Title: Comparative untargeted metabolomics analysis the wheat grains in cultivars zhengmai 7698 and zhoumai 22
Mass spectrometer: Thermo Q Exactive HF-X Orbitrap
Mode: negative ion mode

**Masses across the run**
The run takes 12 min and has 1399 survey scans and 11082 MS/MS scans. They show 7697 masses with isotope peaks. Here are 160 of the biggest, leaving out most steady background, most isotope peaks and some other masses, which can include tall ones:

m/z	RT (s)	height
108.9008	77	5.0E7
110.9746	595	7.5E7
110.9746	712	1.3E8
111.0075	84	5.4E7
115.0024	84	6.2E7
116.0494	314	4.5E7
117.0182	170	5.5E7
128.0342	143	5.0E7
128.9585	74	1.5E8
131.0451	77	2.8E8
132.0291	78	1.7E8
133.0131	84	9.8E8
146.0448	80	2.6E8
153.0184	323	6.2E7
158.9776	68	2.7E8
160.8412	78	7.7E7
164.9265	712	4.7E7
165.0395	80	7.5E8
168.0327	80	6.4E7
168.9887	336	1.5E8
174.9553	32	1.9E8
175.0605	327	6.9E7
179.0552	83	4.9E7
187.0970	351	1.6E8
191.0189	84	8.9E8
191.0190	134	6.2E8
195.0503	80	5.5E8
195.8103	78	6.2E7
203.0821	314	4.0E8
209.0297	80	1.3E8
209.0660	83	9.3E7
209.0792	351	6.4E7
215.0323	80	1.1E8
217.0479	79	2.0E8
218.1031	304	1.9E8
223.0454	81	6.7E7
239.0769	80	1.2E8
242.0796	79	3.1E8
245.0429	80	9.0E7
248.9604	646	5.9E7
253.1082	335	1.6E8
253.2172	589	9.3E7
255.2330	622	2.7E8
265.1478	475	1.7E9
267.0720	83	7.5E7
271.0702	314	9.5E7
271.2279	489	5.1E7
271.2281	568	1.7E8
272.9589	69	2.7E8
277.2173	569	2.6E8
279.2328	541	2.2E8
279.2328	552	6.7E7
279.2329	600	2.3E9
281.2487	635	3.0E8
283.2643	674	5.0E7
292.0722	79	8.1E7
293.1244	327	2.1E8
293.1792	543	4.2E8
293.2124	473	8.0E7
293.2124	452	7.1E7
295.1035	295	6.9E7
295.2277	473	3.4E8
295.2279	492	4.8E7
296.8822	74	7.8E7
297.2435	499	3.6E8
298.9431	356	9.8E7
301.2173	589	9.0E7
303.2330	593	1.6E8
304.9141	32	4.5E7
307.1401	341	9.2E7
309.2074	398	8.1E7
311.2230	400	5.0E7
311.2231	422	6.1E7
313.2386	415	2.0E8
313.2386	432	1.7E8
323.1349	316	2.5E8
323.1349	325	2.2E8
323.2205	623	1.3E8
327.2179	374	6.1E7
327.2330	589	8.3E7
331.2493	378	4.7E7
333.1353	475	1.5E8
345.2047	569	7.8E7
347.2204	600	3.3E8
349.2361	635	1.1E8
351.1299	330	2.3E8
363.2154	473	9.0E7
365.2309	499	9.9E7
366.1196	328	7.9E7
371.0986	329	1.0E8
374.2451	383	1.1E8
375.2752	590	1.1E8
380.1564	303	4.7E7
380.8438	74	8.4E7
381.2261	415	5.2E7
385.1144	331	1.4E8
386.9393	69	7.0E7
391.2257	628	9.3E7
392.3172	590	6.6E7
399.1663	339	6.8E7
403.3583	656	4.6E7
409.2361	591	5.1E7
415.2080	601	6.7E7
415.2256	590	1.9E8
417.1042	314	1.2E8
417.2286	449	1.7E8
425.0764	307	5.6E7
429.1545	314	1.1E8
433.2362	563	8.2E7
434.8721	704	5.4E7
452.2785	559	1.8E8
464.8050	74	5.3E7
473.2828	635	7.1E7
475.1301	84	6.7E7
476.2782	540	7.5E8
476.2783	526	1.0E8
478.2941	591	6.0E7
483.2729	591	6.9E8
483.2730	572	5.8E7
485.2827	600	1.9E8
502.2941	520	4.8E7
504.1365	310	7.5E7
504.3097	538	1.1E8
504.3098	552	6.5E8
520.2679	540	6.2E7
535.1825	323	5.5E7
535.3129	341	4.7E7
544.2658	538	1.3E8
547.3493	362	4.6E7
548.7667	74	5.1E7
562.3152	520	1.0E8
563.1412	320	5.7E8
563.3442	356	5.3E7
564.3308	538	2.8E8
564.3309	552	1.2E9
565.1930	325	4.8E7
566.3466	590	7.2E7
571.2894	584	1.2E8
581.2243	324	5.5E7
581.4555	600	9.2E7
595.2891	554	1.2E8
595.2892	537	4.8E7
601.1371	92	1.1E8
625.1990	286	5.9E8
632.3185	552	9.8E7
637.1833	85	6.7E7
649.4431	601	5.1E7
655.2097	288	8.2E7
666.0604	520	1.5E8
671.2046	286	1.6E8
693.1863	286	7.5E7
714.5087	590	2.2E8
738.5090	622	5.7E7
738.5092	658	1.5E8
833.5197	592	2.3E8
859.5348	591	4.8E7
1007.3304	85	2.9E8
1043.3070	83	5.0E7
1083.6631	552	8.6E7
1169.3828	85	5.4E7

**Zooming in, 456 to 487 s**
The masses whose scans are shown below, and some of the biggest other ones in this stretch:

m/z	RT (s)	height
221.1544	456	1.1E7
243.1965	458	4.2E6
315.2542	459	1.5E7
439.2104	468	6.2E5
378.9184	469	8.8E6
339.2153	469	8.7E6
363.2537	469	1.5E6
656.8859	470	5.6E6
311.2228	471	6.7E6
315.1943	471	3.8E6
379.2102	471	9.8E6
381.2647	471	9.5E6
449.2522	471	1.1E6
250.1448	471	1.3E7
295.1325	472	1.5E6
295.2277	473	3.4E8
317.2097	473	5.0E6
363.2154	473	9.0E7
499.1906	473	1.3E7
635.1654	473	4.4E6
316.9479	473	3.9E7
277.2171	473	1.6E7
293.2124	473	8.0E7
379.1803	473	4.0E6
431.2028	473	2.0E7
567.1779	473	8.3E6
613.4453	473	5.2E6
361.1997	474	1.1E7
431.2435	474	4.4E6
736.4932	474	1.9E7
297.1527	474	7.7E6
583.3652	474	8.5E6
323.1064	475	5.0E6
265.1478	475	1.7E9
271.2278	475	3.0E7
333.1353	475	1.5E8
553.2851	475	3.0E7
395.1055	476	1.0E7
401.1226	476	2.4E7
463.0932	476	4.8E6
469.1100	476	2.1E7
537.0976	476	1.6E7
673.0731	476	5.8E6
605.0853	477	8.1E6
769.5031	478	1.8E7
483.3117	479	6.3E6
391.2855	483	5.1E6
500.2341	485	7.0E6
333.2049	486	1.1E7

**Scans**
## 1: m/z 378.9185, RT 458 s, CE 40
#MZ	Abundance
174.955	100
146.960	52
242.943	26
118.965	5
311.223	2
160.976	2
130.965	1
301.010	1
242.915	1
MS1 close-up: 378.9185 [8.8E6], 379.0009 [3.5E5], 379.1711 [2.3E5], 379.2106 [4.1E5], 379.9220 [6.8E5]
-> Reads as inorganic or metal-containing ion.

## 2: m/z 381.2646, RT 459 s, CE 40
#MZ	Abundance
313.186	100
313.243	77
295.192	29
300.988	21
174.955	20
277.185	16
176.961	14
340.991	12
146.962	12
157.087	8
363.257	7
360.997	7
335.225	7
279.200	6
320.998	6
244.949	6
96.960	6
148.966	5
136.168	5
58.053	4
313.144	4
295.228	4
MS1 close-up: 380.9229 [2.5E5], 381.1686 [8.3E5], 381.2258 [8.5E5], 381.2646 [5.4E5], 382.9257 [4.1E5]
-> Best ion formula, uncertain: C22H37O5-. This scan alone may not settle the call. Much of the strong signal is not assigned to this ion. The spectrum may be mixed.

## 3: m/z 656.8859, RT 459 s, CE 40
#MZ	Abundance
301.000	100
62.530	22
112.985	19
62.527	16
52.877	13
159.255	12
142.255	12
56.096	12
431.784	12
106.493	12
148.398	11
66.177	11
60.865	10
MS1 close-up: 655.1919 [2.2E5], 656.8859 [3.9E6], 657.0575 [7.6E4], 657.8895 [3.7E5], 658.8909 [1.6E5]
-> Reads as inorganic or metal-containing ion. This scan alone may not settle the call.

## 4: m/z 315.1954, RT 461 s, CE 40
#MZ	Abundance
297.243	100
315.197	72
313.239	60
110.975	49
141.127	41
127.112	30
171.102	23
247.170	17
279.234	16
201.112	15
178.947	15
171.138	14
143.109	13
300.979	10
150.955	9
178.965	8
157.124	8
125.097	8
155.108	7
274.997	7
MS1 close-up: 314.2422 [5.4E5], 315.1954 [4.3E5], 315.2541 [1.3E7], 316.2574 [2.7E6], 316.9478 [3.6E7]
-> Best ion formula, uncertain: C18H28NaO3-. This ion alone may not settle the call. The spectrum may be mixed.

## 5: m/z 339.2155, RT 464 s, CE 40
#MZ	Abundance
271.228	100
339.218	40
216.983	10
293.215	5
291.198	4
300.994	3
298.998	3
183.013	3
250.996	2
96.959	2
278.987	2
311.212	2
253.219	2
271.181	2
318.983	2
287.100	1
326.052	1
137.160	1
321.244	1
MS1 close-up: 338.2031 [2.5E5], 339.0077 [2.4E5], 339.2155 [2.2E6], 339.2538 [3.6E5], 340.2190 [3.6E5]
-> Best ion formula, uncertain: C17H32NaO5-. This ion alone may not settle the call.

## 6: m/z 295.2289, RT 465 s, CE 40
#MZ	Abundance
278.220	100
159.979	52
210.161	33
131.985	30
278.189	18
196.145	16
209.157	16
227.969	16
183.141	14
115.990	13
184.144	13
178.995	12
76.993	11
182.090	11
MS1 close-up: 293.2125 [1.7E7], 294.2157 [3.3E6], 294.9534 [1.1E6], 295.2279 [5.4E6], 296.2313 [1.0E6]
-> The ion is C18H31O3-. This scan alone may not settle the call. Much of the strong signal is not assigned to this ion.

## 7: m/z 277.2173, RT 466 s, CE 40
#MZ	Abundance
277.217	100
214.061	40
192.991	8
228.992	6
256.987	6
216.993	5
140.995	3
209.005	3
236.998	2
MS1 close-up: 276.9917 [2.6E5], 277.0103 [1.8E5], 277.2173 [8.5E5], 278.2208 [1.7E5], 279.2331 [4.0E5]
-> The ion is C18H29O2-. This scan alone may not settle the call.

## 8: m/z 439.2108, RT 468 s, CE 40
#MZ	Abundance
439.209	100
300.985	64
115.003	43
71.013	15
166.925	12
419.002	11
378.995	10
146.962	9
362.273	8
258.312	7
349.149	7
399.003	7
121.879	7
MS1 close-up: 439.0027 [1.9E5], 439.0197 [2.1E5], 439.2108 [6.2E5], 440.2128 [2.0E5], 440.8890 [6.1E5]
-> Formula: undetermined. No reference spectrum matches. The spectrum may be mixed.

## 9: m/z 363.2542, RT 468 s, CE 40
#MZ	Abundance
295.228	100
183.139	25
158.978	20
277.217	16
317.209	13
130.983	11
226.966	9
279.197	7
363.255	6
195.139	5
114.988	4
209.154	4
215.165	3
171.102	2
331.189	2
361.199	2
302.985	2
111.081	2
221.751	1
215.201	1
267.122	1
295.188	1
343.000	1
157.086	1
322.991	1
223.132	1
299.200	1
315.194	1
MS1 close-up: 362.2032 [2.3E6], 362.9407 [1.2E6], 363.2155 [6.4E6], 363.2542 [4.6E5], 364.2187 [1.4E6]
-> Best ion formula, uncertain: C22H35O4-. This ion alone may not settle the call. The spectrum may be mixed.

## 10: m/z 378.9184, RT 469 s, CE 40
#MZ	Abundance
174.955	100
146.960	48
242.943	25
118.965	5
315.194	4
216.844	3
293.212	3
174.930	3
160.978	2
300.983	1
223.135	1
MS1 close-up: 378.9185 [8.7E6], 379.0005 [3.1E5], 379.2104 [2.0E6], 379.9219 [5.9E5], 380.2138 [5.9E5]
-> Reads as inorganic or metal-containing ion.

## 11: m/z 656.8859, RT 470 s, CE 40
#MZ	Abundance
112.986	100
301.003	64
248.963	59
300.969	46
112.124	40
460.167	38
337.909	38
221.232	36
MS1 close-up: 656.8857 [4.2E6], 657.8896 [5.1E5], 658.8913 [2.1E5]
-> Reads as inorganic or metal-containing ion.

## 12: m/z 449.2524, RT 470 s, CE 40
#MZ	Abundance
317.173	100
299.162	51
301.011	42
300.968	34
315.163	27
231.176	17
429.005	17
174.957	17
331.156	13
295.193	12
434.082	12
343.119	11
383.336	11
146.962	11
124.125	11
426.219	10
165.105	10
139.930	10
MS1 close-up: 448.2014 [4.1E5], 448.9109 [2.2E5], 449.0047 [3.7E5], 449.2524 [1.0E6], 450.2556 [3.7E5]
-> Best ion formula, uncertain: C23H38NaO7-. This ion alone may not settle the call. The spectrum may be mixed.

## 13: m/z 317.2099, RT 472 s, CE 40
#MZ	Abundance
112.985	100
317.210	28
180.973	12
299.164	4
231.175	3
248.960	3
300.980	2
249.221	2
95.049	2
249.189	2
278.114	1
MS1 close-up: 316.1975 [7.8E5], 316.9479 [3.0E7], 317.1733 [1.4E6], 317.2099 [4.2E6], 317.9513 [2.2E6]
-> Elutes with scan 6, and the two masses fit one molecule, C18H32O3, as [M-H]- there and [M+Na-2H]- here. That would make the ion C18H30NaO3-.

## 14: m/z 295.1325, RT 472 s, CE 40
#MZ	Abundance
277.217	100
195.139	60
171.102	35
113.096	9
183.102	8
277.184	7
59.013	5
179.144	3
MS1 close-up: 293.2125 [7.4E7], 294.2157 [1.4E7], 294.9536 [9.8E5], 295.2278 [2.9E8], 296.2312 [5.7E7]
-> Formula: undetermined. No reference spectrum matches. The spectrum may be mixed.

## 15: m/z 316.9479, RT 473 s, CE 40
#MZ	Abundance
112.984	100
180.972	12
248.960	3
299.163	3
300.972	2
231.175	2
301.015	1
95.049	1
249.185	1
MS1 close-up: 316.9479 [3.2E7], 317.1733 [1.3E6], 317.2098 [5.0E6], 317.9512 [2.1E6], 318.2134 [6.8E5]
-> Reads as salt cluster ion (C5HO6F6Na2-).

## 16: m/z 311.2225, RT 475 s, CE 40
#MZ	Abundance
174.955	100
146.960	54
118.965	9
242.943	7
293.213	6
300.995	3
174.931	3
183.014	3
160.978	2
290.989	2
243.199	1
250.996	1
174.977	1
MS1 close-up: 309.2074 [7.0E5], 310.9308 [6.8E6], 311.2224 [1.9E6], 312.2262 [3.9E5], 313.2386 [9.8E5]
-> Best ion formula, uncertain: C18H31O4-. This ion alone may not settle the call. Much of the strong signal is not assigned to this ion. The spectrum may be mixed.

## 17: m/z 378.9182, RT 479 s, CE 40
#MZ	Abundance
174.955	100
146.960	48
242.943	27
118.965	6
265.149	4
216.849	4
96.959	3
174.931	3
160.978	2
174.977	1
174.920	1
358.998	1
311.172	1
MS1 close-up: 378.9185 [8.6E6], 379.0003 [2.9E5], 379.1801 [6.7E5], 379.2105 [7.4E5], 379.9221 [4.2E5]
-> Reads as inorganic or metal-containing ion.

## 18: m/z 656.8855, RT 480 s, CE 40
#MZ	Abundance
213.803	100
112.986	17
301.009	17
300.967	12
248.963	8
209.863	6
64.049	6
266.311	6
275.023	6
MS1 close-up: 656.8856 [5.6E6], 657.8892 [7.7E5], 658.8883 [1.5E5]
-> Reads as inorganic or metal-containing ion.

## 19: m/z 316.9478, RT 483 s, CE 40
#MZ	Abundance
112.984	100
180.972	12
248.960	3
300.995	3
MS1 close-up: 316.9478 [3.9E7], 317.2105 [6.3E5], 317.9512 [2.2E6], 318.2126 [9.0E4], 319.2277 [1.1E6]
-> Reads as salt cluster ion (C5HO6F6Na2-).

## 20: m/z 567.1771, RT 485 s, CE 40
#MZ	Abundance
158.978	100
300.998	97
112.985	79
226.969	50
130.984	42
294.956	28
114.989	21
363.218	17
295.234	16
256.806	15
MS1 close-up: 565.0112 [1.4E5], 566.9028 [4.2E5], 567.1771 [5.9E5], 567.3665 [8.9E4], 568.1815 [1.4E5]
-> Formula: undetermined. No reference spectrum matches.

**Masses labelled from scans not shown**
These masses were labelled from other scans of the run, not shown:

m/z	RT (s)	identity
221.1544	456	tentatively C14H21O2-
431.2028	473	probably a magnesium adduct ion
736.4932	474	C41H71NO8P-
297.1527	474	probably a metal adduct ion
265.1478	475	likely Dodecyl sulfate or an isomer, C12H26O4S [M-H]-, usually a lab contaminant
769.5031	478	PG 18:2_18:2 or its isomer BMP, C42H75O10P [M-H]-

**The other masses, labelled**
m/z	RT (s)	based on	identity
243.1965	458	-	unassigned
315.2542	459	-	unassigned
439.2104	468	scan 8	unassigned
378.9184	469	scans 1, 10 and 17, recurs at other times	probably an inorganic or metal-containing ion (perhaps background, or a peak's tail)
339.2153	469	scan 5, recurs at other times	tentatively C17H32NaO5- (perhaps background, or a peak's tail)
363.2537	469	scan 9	tentatively C22H35O4- (the spectrum may be mixed)
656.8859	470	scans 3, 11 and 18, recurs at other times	probably an inorganic or metal-containing ion (perhaps background, or a peak's tail)
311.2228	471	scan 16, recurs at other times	tentatively C18H31O4- (the spectrum may be mixed) (perhaps background, or a peak's tail)
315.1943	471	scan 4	tentatively C18H28NaO3- (the spectrum may be mixed)
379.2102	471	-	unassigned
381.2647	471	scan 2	tentatively C22H37O5- (the spectrum may be mixed)
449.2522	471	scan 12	tentatively C23H38NaO7- (the spectrum may be mixed)
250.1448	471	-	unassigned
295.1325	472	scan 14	unassigned
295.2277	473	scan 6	probably C18H31O3- (the spectrum may be mixed), which with 317.2097, 363.2154 and 613.4453 fits [M-H]- of C18H32O3
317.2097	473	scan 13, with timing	probably [M+Na-2H]- of the molecule that gives 295.2277 (C18H32O3)
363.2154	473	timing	probably [M-H+HCOONa]- of the molecule that gives 295.2277 (C18H32O3)
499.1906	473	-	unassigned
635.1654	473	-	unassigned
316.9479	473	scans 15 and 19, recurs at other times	probably a salt cluster ion (perhaps background, or a peak's tail)
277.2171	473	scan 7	probably C18H29O2-
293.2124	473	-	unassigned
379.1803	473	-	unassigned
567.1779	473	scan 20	unassigned
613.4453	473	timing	probably [2M+Na-2H]- of the molecule that gives 295.2277 (C18H32O3)
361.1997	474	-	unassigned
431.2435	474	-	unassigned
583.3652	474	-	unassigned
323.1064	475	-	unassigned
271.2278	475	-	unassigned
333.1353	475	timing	probably [M-H+HCOONa]- of the molecule that gives 265.1478 (likely Dodecyl sulfate or an isomer), usually a lab contaminant
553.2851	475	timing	probably [2M+Na-2H]- of the molecule that gives 265.1478 (likely Dodecyl sulfate or an isomer), usually a lab contaminant
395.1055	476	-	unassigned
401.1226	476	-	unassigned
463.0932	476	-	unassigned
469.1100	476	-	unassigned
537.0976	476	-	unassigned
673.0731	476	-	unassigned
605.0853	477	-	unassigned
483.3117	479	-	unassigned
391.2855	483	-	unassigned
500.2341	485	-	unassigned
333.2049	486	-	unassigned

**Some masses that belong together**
- At 473 s, 4 masses probably come from one molecule, C18H32O3: 295.2277 [M-H]-, 317.2097 [M+Na-2H]-, 363.2154 [M-H+HCOONa]- and 613.4453 [2M+Na-2H]-.
- At 475 s, 3 masses probably come from one molecule, likely Dodecyl sulfate or an isomer (C12H26O4S), usually a lab contaminant: 265.1478 [M-H]-, 333.1353 [M-H+HCOONa]- and 553.2851 [2M+Na-2H]-.